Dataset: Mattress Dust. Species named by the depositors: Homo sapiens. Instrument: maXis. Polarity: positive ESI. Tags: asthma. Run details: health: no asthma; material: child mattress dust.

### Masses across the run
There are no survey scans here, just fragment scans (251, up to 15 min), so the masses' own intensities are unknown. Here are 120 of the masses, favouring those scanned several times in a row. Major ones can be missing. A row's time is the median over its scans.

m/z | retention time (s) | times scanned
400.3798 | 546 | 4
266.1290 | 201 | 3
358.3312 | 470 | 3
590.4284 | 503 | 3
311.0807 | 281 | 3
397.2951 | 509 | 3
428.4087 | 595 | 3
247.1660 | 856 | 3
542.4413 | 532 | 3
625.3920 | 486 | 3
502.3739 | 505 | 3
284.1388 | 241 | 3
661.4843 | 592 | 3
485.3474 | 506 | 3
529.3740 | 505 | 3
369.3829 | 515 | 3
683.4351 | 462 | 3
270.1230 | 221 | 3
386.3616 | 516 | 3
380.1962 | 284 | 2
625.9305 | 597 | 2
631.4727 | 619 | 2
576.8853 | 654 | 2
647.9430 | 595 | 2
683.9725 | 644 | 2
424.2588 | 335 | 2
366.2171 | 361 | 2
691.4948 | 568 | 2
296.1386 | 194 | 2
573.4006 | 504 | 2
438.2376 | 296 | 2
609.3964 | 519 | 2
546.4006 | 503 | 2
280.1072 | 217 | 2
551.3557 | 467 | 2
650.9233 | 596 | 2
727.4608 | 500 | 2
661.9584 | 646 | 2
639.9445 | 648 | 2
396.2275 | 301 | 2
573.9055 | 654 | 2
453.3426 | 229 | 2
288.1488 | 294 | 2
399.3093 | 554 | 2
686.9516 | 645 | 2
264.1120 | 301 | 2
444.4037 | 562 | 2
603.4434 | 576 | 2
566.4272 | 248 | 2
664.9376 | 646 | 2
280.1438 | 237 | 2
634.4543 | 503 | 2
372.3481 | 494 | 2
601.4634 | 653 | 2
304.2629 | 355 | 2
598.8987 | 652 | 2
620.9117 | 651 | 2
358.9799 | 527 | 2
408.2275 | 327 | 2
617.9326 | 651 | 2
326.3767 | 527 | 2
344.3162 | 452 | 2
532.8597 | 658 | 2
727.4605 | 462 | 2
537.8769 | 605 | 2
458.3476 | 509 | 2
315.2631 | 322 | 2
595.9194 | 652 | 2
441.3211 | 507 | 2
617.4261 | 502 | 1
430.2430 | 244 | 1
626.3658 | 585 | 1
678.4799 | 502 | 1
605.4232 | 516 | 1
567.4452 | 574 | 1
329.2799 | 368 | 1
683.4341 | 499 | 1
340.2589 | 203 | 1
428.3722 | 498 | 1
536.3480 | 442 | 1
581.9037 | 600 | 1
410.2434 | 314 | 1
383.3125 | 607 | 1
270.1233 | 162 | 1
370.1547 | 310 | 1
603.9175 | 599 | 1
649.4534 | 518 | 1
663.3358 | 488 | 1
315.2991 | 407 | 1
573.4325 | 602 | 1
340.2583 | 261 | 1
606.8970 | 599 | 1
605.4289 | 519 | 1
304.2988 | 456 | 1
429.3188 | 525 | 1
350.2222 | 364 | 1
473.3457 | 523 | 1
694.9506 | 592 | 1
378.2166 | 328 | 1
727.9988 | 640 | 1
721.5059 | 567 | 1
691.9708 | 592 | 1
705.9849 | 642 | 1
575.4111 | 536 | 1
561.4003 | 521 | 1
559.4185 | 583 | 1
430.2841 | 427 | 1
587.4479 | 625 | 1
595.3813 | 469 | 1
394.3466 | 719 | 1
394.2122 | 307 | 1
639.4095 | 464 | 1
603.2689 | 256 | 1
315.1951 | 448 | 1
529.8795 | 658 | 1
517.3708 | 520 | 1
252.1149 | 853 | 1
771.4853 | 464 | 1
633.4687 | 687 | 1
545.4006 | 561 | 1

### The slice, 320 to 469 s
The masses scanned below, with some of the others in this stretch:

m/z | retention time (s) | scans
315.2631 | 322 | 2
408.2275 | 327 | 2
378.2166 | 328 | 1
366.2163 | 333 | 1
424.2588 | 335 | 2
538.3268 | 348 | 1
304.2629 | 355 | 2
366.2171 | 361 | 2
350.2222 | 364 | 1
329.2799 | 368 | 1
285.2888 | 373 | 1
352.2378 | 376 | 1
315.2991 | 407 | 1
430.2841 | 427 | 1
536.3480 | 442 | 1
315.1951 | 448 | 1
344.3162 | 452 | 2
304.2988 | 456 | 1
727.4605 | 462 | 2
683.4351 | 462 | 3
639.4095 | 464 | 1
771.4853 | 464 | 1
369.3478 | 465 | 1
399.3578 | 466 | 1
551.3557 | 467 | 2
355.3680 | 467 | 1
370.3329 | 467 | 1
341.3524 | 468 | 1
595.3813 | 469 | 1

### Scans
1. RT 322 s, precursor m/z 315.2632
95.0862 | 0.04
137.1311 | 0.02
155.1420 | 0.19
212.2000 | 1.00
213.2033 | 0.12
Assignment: Tentatively 2-[3-(decanoylamino)propyl-dimethylazaniumyl]acetate, CCCCCCCCCC(=O)NCCC[N+](C)(C)CC(=O)[O-] (C17H34N2O3, [M+H]+). (p = 0.54).
Possible structures for C17H34N2O3 [M+H]+ (probability): 2-[3-(decanoylamino)propyl-dimethylazaniumyl]acetate, CCCCCCCCCC(=O)NCCC[N+](C)(C)CC(=O)[O-] 0.54 | not listed 0.46
Peaks: 95.0862 = C7H11+ | 155.1420 = C10H19O+ | 212.2000 = C13H26NO+

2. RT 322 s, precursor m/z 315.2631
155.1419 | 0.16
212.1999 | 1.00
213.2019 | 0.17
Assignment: Tentatively 2-[3-(decanoylamino)propyl-dimethylazaniumyl]acetate, CCCCCCCCCC(=O)NCCC[N+](C)(C)CC(=O)[O-] (C17H34N2O3, [M+H]+). (p = 0.54).
Possible structures for C17H34N2O3 [M+H]+ (probability): 2-[3-(decanoylamino)propyl-dimethylazaniumyl]acetate, CCCCCCCCCC(=O)NCCC[N+](C)(C)CC(=O)[O-] 0.54 | not listed 0.46
Peaks: 155.1419 = C10H19O+ | 212.1999 = C13H26NO+

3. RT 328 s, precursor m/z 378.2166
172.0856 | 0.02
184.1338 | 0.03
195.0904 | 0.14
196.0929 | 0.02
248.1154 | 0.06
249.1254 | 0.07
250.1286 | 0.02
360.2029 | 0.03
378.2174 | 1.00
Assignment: Neutral losses: H2O to 360.2029.

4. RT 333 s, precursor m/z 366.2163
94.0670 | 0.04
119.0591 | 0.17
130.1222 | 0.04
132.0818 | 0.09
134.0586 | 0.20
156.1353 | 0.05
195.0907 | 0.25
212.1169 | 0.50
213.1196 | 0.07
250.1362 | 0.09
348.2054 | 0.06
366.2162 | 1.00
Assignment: Ion C22H28N3O2+, likely [M+H]+ of C22H27N3O2; structure open. (p = 0.87). Likely class: Benzene and substituted derivatives.
Peaks: 119.0591 = C7H7N2+ | 130.1222 = C7H16NO+ | 132.0818 = C9H10N+ | 134.0586 = C8H8NO+ | 195.0907 = C13H11N2+ | 212.1169 = C13H14N3+ | 250.1362 = C16H16N3+ | 348.2054 = C22H26N3O+ (loss of H2O) | 366.2162 = C22H28N3O2+ (precursor)

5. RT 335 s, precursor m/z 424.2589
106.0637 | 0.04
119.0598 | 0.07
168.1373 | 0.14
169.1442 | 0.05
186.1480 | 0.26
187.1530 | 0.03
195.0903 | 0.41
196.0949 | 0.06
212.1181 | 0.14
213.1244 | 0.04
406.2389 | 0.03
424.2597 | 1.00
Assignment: Formula candidates: C25H34N3O3+, score 0.51. Top candidate: [M+H]+ of C25H33N3O3. Under C25H34N3O3+: assigned ions: 212.1181 C13H14N3+, 195.0903 C13H11N2+, 186.1480 C10H20NO2+, 168.1373 C10H18NO+, 119.0598 C7H7N2+, 106.0637 C7H8N+.

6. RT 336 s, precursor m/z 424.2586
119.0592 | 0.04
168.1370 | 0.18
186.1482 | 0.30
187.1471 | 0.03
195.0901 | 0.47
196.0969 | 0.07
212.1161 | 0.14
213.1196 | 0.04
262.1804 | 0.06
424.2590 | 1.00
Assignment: Formula candidates: C25H34N3O3+, score 0.48.

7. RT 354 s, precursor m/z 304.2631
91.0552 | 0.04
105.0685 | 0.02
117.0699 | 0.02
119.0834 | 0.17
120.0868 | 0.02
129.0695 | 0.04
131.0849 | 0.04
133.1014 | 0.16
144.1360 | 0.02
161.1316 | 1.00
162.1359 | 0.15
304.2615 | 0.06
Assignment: The ion is C20H34NO+. (p = 1.00).
Peaks: 129.0695 = C10H9+ | 133.1014 = C10H13+ | 161.1316 = C12H17+ | 304.2615 = C20H34NO+ (precursor)

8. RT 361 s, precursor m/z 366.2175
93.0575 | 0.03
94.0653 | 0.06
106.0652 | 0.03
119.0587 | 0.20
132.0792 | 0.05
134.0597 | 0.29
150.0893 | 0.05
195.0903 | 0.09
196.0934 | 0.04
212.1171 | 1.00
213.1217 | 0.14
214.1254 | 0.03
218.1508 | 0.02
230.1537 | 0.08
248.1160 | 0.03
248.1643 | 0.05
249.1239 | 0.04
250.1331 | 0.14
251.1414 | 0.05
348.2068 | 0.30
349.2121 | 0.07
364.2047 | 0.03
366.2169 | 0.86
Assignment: Ion C22H28N3O2+, likely [M+H]+ of C22H27N3O2; structure open. (p = 0.88). Likely class: Benzene and substituted derivatives.
Peaks: 94.0653 = C6H8N+ | 119.0587 = C7H7N2+ | 132.0792 = C9H10N+ | 134.0597 = C8H8NO+ | 195.0903 = C13H11N2+ | 212.1171 = C13H14N3+ | 230.1537 = C15H20NO+ | 248.1643 = C15H22NO2+ | 250.1331 = C16H16N3+ | 251.1414 = C18H19O+ | 348.2068 = C22H26N3O+ (loss of H2O) | 366.2169 = C22H28N3O2+ (precursor)

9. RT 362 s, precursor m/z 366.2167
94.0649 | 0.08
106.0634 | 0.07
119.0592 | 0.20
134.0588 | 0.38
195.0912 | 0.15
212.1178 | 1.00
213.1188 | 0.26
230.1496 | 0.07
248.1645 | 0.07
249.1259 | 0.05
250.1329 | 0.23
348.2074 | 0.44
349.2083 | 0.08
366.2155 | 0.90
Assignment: Ion C22H28N3O2+, likely [M+H]+ of C22H27N3O2; structure open. (p = 0.88). Likely class: Benzene and substituted derivatives.
Peaks: 94.0649 = C6H8N+ | 106.0634 = C7H8N+ | 119.0592 = C7H7N2+ | 134.0588 = C8H8NO+ | 195.0912 = C13H11N2+ | 212.1178 = C13H14N3+ | 248.1645 = C15H22NO2+ | 249.1259 = C18H17O+ | 250.1329 = C16H16N3+ | 348.2074 = C22H26N3O+ (loss of H2O) | 366.2155 = C22H28N3O2+ (precursor)

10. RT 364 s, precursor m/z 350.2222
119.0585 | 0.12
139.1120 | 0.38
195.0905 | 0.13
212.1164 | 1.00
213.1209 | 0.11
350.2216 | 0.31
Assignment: Formula candidates: C22H28N3O+, score 0.73. Top candidate: [M+H]+ of C22H27N3O. Under C22H28N3O+: peaks explained: 212.1164 C13H14N3+, 195.0905 C13H11N2+, 139.1120 C9H15O+, 119.0585 C7H7N2+.

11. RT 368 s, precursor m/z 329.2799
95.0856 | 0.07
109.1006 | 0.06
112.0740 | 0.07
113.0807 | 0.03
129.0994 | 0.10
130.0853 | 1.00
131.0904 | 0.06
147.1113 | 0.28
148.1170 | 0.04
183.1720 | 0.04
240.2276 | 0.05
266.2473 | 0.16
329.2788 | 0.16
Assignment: Tentatively Lys-C12:0, CCCCCCCCCCCC(=O)NC(CCCCN)C(=O)O or a related isomer (C18H36N2O3, [M+H]+). (p = 0.52). Likely class: Carboxylic acids and derivatives.
Peaks: 95.0856 = C7H11+ | 109.1006 = C8H13+ | 112.0740 = C6H10NO+ | 130.0853 = C6H12NO2+ | 147.1113 = C6H15N2O2+ | 266.2473 = C17H32NO+ (loss of CH5NO2) | 329.2788 = C18H37N2O3+ (precursor)

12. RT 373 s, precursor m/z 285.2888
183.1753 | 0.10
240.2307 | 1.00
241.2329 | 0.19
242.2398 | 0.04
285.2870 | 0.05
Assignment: [M+H]+ of C17H36N2O; probably N-[3-(Dimethylamino)propyl]dodecanamide, CCCCCCCCCCCC(=O)NCCCN(C)C or a near isomer. (p = 0.90). Likely class: Fatty Acyls.
Peaks: 183.1753 = C12H23O+ | 240.2307 = C15H30NO+ (loss of C2H7N) | 285.2870 = C17H37N2O+ (precursor)

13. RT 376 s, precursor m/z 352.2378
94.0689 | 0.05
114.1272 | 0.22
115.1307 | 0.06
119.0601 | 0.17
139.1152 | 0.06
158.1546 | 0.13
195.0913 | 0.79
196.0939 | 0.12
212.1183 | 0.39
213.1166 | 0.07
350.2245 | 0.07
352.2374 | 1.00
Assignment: Formula candidates: C22H30N3O+, score 0.89. Top candidate: [M+H]+ of C22H29N3O. Under C22H30N3O+: peaks explained: 212.1183 C13H14N3+, 195.0913 C13H11N2+, 158.1546 C9H20NO+, 119.0601 C7H7N2+, 114.1272 C7H16N+.

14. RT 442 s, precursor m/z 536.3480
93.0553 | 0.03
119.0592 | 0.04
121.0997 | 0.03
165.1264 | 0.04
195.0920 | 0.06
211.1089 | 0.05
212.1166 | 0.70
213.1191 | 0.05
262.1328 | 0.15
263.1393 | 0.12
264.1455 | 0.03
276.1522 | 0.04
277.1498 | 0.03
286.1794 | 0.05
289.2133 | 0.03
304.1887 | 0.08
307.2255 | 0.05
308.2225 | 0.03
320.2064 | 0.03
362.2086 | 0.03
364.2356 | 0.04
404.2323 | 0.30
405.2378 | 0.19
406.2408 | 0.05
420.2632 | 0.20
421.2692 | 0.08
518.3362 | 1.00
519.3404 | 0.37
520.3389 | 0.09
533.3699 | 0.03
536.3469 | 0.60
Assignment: Neutral losses: H2O to 518.3362. Formula candidates: C32H46N3O4+, score 0.31.

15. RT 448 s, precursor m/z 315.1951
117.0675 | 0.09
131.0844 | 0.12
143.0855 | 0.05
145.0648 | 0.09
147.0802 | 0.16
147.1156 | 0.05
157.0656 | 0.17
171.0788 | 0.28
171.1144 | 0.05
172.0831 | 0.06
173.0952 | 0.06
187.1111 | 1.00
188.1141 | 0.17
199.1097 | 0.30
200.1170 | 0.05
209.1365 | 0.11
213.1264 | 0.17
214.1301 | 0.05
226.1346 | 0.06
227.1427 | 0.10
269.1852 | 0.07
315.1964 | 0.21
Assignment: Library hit: 1,4a-dimethyl-9-oxo-7-propan-2-yl-3,4,10,10a-tetrahydro-2H-phenanthrene-1-carboxylic acid; C20H26O3; [M+H]+; CC(C)c1ccc2c(c1)C(=O)CC1C(C)(C(=O)O)CCCC21C. Belongs to Prenol lipids.
Peaks: 131.0844 = C10H11+ | 143.0855 = C11H11+ | 145.0648 = C10H9O+ | 147.0802 = C10H11O+ | 147.1156 = C11H15+ | 157.0656 = C11H9O+ | 171.0788 = C12H11O+ | 173.0952 = C12H13O+ | 187.1111 = C13H15O+ | 199.1097 = C14H15O+ | 213.1264 = C15H17O+ | 227.1427 = C16H19O+ (loss of C4H8O2) | 315.1964 = C20H27O3+ (precursor)

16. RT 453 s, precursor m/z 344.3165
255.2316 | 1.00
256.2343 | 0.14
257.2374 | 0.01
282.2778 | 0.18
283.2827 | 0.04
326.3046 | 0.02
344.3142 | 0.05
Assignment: Ion formula probably C20H42NO3+. (p = 0.74).
Peaks: 255.2316 = C16H31O2+ (loss of C4H11NO) | 282.2778 = C18H36NO+ (loss of C2H6O2) | 344.3142 = C20H42NO3+ (precursor)

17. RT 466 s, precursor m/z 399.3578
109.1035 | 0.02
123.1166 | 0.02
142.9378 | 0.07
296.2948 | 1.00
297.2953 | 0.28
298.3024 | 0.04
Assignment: [M+H]+ of C23H46N2O3; probably pendecamaine, CCCCCCCCCCCCCCCC(=O)NCCC[N+](C)(C)CC(=O)[O-] or a near isomer. (p = 0.80). Likely class: Carboxylic acids and derivatives.
Peaks: 296.2948 = C19H38NO+

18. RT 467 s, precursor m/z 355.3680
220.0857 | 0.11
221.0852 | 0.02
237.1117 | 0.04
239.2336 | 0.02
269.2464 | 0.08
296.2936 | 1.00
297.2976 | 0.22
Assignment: Tentatively 3-(hexadecanoylamino)propyl-trimethylazanium, CCCCCCCCCCCCCCCC(=O)NCCC[N+](C)(C)C or a related isomer (C22H47N2O, [M]+). (p = 0.50). Likely class: Fatty Acyls.
Peaks: 296.2936 = C19H38NO+ (loss of C3H9N)

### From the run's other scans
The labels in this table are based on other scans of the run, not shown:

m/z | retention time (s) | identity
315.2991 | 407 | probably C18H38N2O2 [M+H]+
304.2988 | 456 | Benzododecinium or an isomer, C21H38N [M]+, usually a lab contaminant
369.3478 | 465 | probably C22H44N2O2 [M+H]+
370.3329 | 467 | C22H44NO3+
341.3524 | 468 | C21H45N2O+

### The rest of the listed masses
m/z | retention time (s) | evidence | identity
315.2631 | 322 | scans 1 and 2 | tentatively 2-[3-(decanoylamino)propyl-dimethylazaniumyl]acetate, C17H34N2O3 [M+H]+, usually a lab contaminant
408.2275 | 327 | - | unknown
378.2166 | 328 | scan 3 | unknown
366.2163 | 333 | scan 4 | probably C22H27N3O2 [M+H]+
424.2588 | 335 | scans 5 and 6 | unknown
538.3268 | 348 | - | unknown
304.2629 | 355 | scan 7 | C20H34NO+
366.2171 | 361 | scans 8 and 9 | probably C22H27N3O2 [M+H]+
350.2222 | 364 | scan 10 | unknown
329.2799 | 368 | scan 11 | tentatively Lys-C12:0 or an isomer, C18H36N2O3 [M+H]+
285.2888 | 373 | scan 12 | likely N-[3-(Dimethylamino)propyl]dodecanamide or an isomer, C17H36N2O [M+H]+, usually a lab contaminant
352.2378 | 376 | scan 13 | unknown
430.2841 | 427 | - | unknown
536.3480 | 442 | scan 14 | unknown
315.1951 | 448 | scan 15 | putatively 1,4a-dimethyl-9-oxo-7-propan-2-yl-3,4,10,10a-tetrahydro-2H-phenanthrene-1-carboxylic acid, C20H26O3 [M+H]+
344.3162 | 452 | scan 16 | tentatively C20H42NO3+
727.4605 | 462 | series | probably an ethoxylated polymer, one of a series with steps of C2H4O
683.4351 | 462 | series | probably an ethoxylated polymer, one of a series with steps of C2H4O
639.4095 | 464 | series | probably an ethoxylated polymer, one of a series with steps of C2H4O
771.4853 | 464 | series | probably an ethoxylated polymer, one of a series with steps of C2H4O
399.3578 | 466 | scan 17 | likely pendecamaine or an isomer, C23H46N2O3 [M+H]+, usually a lab contaminant
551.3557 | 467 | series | probably an ethoxylated polymer, one of a series with steps of C2H4O
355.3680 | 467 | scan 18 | tentatively 3-(hexadecanoylamino)propyl-trimethylazanium or an isomer, C22H47N2O [M]+, usually a lab contaminant
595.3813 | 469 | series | probably an ethoxylated polymer, one of a series with steps of C2H4O